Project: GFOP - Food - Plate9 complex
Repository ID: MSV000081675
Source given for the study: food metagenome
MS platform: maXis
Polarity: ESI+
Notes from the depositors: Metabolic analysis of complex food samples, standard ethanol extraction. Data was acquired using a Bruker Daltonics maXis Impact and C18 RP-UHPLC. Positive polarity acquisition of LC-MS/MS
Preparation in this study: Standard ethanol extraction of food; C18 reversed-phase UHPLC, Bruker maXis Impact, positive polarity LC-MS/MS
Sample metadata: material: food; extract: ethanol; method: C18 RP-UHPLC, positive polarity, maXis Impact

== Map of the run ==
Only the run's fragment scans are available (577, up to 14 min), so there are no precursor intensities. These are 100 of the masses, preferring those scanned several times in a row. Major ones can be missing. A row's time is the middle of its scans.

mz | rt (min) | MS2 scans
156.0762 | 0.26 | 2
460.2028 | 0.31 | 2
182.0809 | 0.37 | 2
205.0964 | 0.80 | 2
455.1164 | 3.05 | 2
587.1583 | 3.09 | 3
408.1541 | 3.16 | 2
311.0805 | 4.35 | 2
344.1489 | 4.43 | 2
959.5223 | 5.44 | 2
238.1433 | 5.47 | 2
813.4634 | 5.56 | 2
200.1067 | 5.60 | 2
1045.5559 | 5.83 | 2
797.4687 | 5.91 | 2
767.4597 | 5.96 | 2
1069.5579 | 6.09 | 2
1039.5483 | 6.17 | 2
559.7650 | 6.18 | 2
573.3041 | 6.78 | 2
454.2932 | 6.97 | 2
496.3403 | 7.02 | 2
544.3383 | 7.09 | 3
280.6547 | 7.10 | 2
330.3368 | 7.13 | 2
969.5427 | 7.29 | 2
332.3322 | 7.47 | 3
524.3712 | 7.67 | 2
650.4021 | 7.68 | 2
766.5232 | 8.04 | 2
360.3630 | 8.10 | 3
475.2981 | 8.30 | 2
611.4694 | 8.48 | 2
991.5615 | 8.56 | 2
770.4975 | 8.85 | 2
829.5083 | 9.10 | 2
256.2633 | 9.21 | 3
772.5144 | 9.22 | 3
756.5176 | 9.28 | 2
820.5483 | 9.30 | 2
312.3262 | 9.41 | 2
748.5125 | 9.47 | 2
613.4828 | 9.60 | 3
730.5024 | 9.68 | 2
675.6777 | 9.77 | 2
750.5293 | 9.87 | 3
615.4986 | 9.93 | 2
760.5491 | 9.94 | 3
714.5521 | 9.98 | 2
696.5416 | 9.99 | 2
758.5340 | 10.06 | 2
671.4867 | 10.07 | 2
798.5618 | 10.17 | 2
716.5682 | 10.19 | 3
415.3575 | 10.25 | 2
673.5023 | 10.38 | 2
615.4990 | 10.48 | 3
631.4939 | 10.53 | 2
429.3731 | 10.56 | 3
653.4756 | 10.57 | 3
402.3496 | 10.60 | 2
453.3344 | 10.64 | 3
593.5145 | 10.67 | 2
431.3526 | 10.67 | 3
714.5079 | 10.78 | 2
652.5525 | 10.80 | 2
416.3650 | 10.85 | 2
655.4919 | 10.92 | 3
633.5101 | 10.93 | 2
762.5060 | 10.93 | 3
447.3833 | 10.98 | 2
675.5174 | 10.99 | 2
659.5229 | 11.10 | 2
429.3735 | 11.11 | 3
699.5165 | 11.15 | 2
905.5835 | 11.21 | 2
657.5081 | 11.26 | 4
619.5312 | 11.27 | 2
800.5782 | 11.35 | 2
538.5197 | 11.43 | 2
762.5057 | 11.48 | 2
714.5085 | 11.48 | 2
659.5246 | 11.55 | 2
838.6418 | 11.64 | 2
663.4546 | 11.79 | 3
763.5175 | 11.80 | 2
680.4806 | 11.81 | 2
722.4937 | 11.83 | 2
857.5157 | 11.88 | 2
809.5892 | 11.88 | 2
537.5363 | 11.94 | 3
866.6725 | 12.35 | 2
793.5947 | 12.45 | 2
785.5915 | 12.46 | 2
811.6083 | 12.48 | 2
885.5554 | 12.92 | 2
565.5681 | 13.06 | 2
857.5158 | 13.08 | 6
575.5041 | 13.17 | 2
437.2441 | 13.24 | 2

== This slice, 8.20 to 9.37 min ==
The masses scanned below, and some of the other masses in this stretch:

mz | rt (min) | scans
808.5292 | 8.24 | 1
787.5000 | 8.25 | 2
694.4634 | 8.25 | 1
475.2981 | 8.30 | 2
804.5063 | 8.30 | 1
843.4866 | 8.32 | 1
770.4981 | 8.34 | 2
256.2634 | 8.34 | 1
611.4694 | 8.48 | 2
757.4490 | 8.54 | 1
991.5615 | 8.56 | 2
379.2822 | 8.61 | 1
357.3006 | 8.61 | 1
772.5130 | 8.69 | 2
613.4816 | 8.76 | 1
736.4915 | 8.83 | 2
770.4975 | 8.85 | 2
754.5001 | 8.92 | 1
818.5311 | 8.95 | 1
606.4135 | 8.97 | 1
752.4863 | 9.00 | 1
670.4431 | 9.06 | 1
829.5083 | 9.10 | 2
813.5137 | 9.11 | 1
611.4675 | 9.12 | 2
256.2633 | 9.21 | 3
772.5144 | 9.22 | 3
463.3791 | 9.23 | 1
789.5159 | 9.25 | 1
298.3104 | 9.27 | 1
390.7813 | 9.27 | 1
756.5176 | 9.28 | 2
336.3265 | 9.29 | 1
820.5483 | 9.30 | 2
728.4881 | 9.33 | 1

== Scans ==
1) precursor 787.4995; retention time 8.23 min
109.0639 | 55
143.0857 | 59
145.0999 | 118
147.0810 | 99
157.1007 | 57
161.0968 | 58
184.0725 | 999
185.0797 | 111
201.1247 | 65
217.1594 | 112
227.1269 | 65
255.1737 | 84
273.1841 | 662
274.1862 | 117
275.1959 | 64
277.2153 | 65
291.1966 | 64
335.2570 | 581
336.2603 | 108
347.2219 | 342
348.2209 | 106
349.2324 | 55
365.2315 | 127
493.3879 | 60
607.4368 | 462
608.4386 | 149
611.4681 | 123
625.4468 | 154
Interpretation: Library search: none. Formula: undetermined. Low-mass fragments fit 157.1007 C12H13+, 145.0999 C11H13+, 143.0857 C11H11+.

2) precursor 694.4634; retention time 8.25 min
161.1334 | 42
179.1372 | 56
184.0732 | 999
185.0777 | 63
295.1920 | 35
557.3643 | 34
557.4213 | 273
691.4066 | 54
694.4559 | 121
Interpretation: C35H69NO10P+; most likely C35H68NO10P as [M+H]+. No structure assigned.
Peak formulas, by exact mass:
  184.0732: C5H15NO4P+
  694.4559: precursor
Chance of each structure for C35H69NO10P [M]+:
  CCCCCCCCCCCC(=O)OC1C(COP(=O)(O)OCC[N+](C)(C)C)OC(OC)C1OC(=O)CCCCCCCCCCC, p=17%
  something else, p=83%

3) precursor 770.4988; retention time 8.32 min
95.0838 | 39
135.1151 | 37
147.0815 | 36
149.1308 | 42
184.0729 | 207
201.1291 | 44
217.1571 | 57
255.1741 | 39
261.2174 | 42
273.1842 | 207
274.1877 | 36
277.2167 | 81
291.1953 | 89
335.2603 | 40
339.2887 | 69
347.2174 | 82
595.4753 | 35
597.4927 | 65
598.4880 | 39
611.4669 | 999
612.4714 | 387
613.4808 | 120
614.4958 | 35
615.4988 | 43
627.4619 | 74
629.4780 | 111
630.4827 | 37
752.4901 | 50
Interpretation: Best ion formula, uncertain: C41H73NO10P+.
Peak formulas, by exact mass:
  149.1308: C11H17+
  184.0729: C5H15NO4P+
  217.1571: C15H21O+
  273.1842: C18H25O2+
  291.1953: C18H27O3+
  339.2887: C21H39O3+
  615.4988: C39H67O5+
  627.4619: C39H63O6+
  629.4780: C39H65O6+

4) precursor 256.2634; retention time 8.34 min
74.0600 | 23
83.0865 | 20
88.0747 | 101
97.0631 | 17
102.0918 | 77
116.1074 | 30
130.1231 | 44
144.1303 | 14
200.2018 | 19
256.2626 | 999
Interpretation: C16H34NO+; most likely C16H33NO as [M+H]+. No structure assigned. Class: Fatty Acyls. A better scan would help confirm this.
Peak formulas, by exact mass:
  74.0600: C3H8NO+
  88.0747: C4H10NO+
  102.0918: C5H12NO+
  116.1074: C6H14NO+
  256.2626: precursor

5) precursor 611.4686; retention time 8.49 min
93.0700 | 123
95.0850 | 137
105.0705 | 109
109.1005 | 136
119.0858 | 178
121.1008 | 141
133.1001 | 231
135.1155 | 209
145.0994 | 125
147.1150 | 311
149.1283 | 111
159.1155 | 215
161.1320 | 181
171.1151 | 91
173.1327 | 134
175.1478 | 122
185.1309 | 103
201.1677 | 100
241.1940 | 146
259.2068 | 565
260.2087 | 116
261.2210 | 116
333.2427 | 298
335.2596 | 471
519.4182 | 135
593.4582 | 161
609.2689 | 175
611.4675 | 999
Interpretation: Composition C39H63O5+; not identified further.
Peak formulas, by exact mass:
  93.0700: C7H9+
  95.0850: C7H11+
  109.1005: C8H13+
  119.0858: C9H11+
  121.1008: C9H13+
  133.1001: C10H13+
  135.1155: C10H15+
  159.1155: C12H15+
  161.1320: C12H17+
  171.1151: C13H15+
  175.1478: C13H19+
  185.1309: C14H17+
  241.1940: C18H25+
  261.2210: C18H29O+
  333.2427: C21H33O3+
  519.4182: C36H55O2+ (loss of C3H8O3)
  611.4675: precursor

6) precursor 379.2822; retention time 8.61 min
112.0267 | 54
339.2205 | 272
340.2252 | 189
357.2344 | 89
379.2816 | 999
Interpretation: Composition C21H40NaO4+; not identified further. This ion alone may not settle the call.

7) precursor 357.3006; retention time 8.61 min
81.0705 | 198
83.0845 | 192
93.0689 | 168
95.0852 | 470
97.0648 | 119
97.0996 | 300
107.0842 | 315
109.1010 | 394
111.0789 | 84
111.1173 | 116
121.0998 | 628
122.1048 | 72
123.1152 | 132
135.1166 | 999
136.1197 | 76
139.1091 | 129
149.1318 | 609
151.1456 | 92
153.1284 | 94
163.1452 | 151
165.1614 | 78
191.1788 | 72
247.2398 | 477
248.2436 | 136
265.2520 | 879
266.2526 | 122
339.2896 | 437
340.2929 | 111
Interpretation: [M+H]+ of MG 18:1, C21H40O4; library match, given at the level the spectrum supports. (monoacylglycerol).
Peak formulas, by exact mass:
  83.0845: C6H11+
  93.0689: C7H9+
  95.0852: C7H11+
  97.0648: C6H9O+
  107.0842: C8H11+
  109.1010: C8H13+
  111.0789: C7H11O+
  121.0998: C9H13+
  123.1152: C9H15+
  135.1166: C10H15+
  149.1318: C11H17+
  191.1788: C14H23+
  247.2398: C18H31+
  265.2520: C18H33O+ (loss of C3H8O3)
  339.2896: C21H39O3+ (loss of H2O)

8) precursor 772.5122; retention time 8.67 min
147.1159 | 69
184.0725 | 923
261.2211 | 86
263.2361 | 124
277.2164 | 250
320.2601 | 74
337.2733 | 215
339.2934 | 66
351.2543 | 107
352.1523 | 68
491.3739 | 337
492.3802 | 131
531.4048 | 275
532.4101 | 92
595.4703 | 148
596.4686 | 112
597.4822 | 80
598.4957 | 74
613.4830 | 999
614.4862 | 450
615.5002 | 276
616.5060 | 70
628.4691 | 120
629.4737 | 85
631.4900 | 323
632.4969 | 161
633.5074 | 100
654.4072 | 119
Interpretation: Best ion formula, uncertain: C41H75NO10P+.
Peak formulas, by exact mass:
  147.1159: C11H15+
  184.0725: C5H15NO4P+
  261.2211: C18H29O+
  263.2361: C18H31O+
  277.2164: C18H29O2+
  337.2733: C21H37O3+
  351.2543: C24H33NO+•
  492.3802: C26H55NO5P+
  531.4048: C33H55O5+
  598.4957: C35H69NO4P+
  613.4830: C39H65O5+
  628.4691: C35H67NO6P+
  631.4900: C39H67O6+
  632.4969: C35H71NO6P+
  633.5074: C39H69O6+
  654.4072: C35H61NO8P+

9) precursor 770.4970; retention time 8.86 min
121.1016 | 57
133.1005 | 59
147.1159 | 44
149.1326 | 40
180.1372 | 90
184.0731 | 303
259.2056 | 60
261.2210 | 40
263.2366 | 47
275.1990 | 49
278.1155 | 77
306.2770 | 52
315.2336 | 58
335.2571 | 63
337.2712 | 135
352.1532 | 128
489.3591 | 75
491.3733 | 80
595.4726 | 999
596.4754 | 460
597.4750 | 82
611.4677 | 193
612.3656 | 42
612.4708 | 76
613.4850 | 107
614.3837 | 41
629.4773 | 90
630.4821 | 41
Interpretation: Best ion formula, uncertain: C41H73NO10P+.

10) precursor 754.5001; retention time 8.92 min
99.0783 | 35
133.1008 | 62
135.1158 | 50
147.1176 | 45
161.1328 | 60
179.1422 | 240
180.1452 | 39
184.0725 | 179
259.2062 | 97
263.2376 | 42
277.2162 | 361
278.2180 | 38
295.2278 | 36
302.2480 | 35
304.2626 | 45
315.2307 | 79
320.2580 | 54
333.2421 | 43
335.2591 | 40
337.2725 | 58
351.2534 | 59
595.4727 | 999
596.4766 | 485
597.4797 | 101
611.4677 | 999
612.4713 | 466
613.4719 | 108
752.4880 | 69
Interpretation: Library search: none. Ranked ion formulas (unconfirmed): C41H73NO9P+ 0.43. Low-mass fragments fit 133.1008 C10H13+.

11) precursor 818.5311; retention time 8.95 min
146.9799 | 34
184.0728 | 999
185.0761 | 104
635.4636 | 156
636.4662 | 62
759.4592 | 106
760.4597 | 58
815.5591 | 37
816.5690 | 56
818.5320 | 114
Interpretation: Best ion formula, uncertain: C44H78NNaO9P+.

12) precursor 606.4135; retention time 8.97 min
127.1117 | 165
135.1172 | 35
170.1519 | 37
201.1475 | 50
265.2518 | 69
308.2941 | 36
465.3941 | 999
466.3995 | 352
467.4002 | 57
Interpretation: [M+H]+ of PE 26:1, C31H60NO8P (rule-based lipid annotation).
Peak formulas, by exact mass:
  127.1117: C8H15O+
  201.1475: C11H21O3+
  265.2518: C18H33O+
  465.3941: C29H53O4+

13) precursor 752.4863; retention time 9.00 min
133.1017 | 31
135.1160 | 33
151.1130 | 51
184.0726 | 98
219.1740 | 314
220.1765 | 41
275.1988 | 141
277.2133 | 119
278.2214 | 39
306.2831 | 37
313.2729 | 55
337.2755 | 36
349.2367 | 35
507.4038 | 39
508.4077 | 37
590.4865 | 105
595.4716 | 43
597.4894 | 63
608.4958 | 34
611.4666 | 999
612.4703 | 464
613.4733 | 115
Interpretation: Best ion formula, uncertain: C41H71NO9P+. Class: Glycerophospholipids.
Peak formulas, by exact mass:
  184.0726: C5H15NO4P+
  219.1740: C15H23O+
  275.1988: C18H27O2+
  277.2133: C18H29O2+
  313.2729: C19H37O3+
  611.4666: C39H63O5+

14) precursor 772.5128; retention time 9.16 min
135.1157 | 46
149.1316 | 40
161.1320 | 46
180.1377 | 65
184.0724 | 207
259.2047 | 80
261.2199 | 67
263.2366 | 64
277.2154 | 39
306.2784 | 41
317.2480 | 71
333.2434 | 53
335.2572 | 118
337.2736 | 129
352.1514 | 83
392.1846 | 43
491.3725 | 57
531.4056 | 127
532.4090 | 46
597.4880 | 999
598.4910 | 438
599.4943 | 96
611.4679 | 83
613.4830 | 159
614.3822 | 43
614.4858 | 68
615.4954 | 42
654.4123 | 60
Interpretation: Likely the lipid PS 35:3 (C41H74NO10P, [M+H]+).
Peak formulas, by exact mass:
  135.1157: C10H15+
  149.1316: C11H17+
  161.1320: C12H17+
  180.1377: C11H18NO+
  184.0724: C5H15NO4P+
  259.2047: C18H27O+
  261.2199: C18H29O+
  263.2366: C18H31O+
  306.2784: C20H36NO+
  335.2572: C21H35O3+
  337.2736: C21H37O3+
  392.1846: C24H26NO4+
  491.3725: C30H51O5+
  597.4880: C39H65O4+
  613.4830: C39H65O5+
  614.3822: C32H57NO8P+
  615.4954: C39H67O5+
  654.4123: C35H61NO8P+

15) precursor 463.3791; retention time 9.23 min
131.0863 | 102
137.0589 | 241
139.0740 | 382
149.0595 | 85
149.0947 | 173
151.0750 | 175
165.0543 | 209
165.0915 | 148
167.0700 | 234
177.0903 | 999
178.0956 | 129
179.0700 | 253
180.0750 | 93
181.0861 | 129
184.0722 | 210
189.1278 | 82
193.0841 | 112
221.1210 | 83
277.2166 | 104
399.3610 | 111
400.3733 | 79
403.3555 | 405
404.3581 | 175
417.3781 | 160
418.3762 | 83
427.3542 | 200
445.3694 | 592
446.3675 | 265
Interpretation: C29H51O4+; most likely C29H50O4 as [M+H]+. No structure assigned.
Peak formulas, by exact mass:
  137.0589: C8H9O2+
  139.0740: C8H11O2+
  149.0595: C9H9O2+
  149.0947: C10H13O+
  151.0750: C9H11O2+
  165.0543: C9H9O3+
  167.0700: C9H11O3+
  177.0903: C11H13O2+
  179.0700: C10H11O3+
  181.0861: C10H13O3+
  193.0841: C11H13O3+
  399.3610: C28H47O+ (loss of CH2O2 + H2O)
  403.3555: C27H47O2+ (loss of C2H4O2)
  427.3542: C29H47O2+ (loss of 2 H2O)
Chance of each structure for C29H50O4 [M+H]+:
  CC1=C(C)C(=O)C2(CCC(C)(O)CCCC(C)CCCC(C)CCCC(C)C)OC2(C)C1=O, p=12%
  Alpha-Tocospiro A, CC(=O)C1(O)C(C)=C(C)C(=O)C12CCC(C)(CCCC(C)CCCC(C)CCCC(C)C)O2, p=8%
  CC1=C(CCC(C)(O)CCCC(C)CCCC(C)CCCC(C)C)C(=O)C2(C)OC2(C)C1=O, p=8%
  CC(=O)C12OC(C)(CCCC(C)CCCC(C)CCCC(C)C)CCC1(O)C(=O)C(C)=C2C, p=6%
  CC1=C(C)C(=O)C2(CCC(C)(CCCC(C)CCCC(C)CCCC(C)C)O2)C(C)(O)C1=O, p=4%
  something else, p=62%

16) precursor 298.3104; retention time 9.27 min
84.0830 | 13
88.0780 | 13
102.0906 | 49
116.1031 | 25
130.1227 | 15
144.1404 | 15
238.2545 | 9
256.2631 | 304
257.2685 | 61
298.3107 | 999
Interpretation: C19H40NO+; most likely C19H39NO as [M+H]+. No structure assigned.
Peak formulas, by exact mass:
  102.0906: C5H12NO+
  130.1227: C7H16NO+
  256.2631: C16H34NO+ (loss of C3H6)
  298.3107: precursor

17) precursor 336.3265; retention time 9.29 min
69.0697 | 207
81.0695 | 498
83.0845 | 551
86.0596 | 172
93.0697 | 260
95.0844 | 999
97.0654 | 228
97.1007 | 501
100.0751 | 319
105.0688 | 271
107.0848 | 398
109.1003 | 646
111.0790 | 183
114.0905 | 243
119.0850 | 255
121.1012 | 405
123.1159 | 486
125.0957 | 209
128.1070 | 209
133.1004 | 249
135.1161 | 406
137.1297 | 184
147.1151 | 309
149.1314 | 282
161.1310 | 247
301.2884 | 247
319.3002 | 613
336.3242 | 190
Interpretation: C22H42NO+; most likely C22H41NO as [M+H]+. No structure assigned.
Peak formulas, by exact mass:
  69.0697: C5H9+
  81.0695: C6H9+
  83.0845: C6H11+
  86.0596: C4H8NO+
  93.0697: C7H9+
  95.0844: C7H11+
  97.1007: C7H13+
  100.0751: C5H10NO+
  105.0688: C8H9+
  107.0848: C8H11+
  109.1003: C8H13+
  111.0790: C7H11O+
  114.0905: C6H12NO+
  119.0850: C9H11+
  121.1012: C9H13+
  123.1159: C9H15+
  125.0957: C8H13O+
  128.1070: C7H14NO+
  133.1004: C10H13+
  135.1161: C10H15+
  147.1151: C11H15+
  149.1314: C11H17+
  161.1310: C12H17+
  301.2884: C22H37+ (loss of H2O + NH3)
  336.3242: precursor

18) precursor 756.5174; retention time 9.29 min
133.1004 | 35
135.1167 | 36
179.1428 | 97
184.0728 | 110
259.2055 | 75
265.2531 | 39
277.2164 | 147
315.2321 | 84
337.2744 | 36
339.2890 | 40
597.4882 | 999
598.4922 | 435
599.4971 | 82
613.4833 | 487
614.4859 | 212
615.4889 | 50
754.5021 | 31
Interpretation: Best ion formula, uncertain: C41H75NO9P+.
Peak formulas, by exact mass:
  179.1428: C12H19O+
  184.0728: C5H15NO4P+
  259.2055: C18H27O+
  277.2164: C18H29O2+
  315.2321: C21H31O2+
  597.4882: C39H65O4+
  613.4833: C39H65O5+

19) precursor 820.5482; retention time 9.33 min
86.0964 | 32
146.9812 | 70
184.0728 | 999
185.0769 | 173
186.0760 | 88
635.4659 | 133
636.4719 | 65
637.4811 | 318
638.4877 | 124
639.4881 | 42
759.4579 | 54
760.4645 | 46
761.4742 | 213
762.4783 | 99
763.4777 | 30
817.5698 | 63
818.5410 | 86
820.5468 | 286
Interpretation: Composition C44H80NNaO9P+; not identified further. Class: Glycerophospholipids.
Peak formulas, by exact mass:
  146.9812: C2H5NaO4P+
  635.4659: C41H63O5+

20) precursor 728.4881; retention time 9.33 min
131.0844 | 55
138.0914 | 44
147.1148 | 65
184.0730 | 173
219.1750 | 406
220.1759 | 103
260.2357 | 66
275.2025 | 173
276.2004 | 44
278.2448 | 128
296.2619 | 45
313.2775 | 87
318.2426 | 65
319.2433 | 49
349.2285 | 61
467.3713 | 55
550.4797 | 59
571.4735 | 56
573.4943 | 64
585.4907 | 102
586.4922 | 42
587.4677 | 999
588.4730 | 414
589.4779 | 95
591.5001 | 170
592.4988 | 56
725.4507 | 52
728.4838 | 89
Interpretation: Composition C39H71NO9P+; not identified further. Class: Glycerophospholipids.
Peak formulas, by exact mass:
  131.0844: C10H11+
  138.0914: C8H12NO+
  184.0730: C5H15NO4P+
  260.2357: C18H30N+
  278.2448: C18H32NO+
  318.2426: C20H32NO2+
  467.3713: C28H51O5+
  550.4797: C34H64NO4+
  728.4838: precursor

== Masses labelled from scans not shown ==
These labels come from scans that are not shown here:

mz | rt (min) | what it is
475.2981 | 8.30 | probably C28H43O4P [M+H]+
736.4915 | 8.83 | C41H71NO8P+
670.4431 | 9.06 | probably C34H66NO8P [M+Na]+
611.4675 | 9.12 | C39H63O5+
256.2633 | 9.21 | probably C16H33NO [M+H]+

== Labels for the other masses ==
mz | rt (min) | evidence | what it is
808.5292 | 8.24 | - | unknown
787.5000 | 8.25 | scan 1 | unknown
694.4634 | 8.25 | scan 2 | probably C35H68NO10P [M+H]+
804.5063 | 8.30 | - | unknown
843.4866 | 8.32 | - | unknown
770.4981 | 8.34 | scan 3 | tentatively C41H73NO10P+
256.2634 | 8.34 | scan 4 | probably C16H33NO [M+H]+
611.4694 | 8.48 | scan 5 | C39H63O5+
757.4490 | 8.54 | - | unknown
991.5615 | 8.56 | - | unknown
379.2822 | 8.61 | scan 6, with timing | probably [M+Na]+ of the molecule that gives 357.3006 (putatively MG 18:1)
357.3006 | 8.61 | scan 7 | putatively MG 18:1, C21H40O4 [M+H]+
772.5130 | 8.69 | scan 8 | tentatively C41H75NO10P+
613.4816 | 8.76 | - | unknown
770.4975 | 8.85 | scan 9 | tentatively C41H73NO10P+
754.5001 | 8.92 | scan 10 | unknown
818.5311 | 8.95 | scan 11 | tentatively C44H78NNaO9P+
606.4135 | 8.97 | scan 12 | PE 26:1, C31H60NO8P [M+H]+
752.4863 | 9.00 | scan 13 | tentatively C41H71NO9P+
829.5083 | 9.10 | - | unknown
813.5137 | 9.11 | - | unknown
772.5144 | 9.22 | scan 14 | likely PS 35:3, C41H74NO10P [M+H]+
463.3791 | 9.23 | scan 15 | probably C29H50O4 [M+H]+
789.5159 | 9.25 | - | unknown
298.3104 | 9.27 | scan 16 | probably C19H39NO [M+H]+
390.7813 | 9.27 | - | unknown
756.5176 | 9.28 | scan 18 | tentatively C41H75NO9P+
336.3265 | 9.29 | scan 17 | probably C22H41NO [M+H]+
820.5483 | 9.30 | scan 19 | C44H80NNaO9P+
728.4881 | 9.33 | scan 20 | C39H71NO9P+

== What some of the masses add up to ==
- At 8.61 min, 2 masses probably come from one molecule, putatively MG 18:1 (C21H40O4): 357.3006 [M+H]+ and 379.2822 [M+Na]+.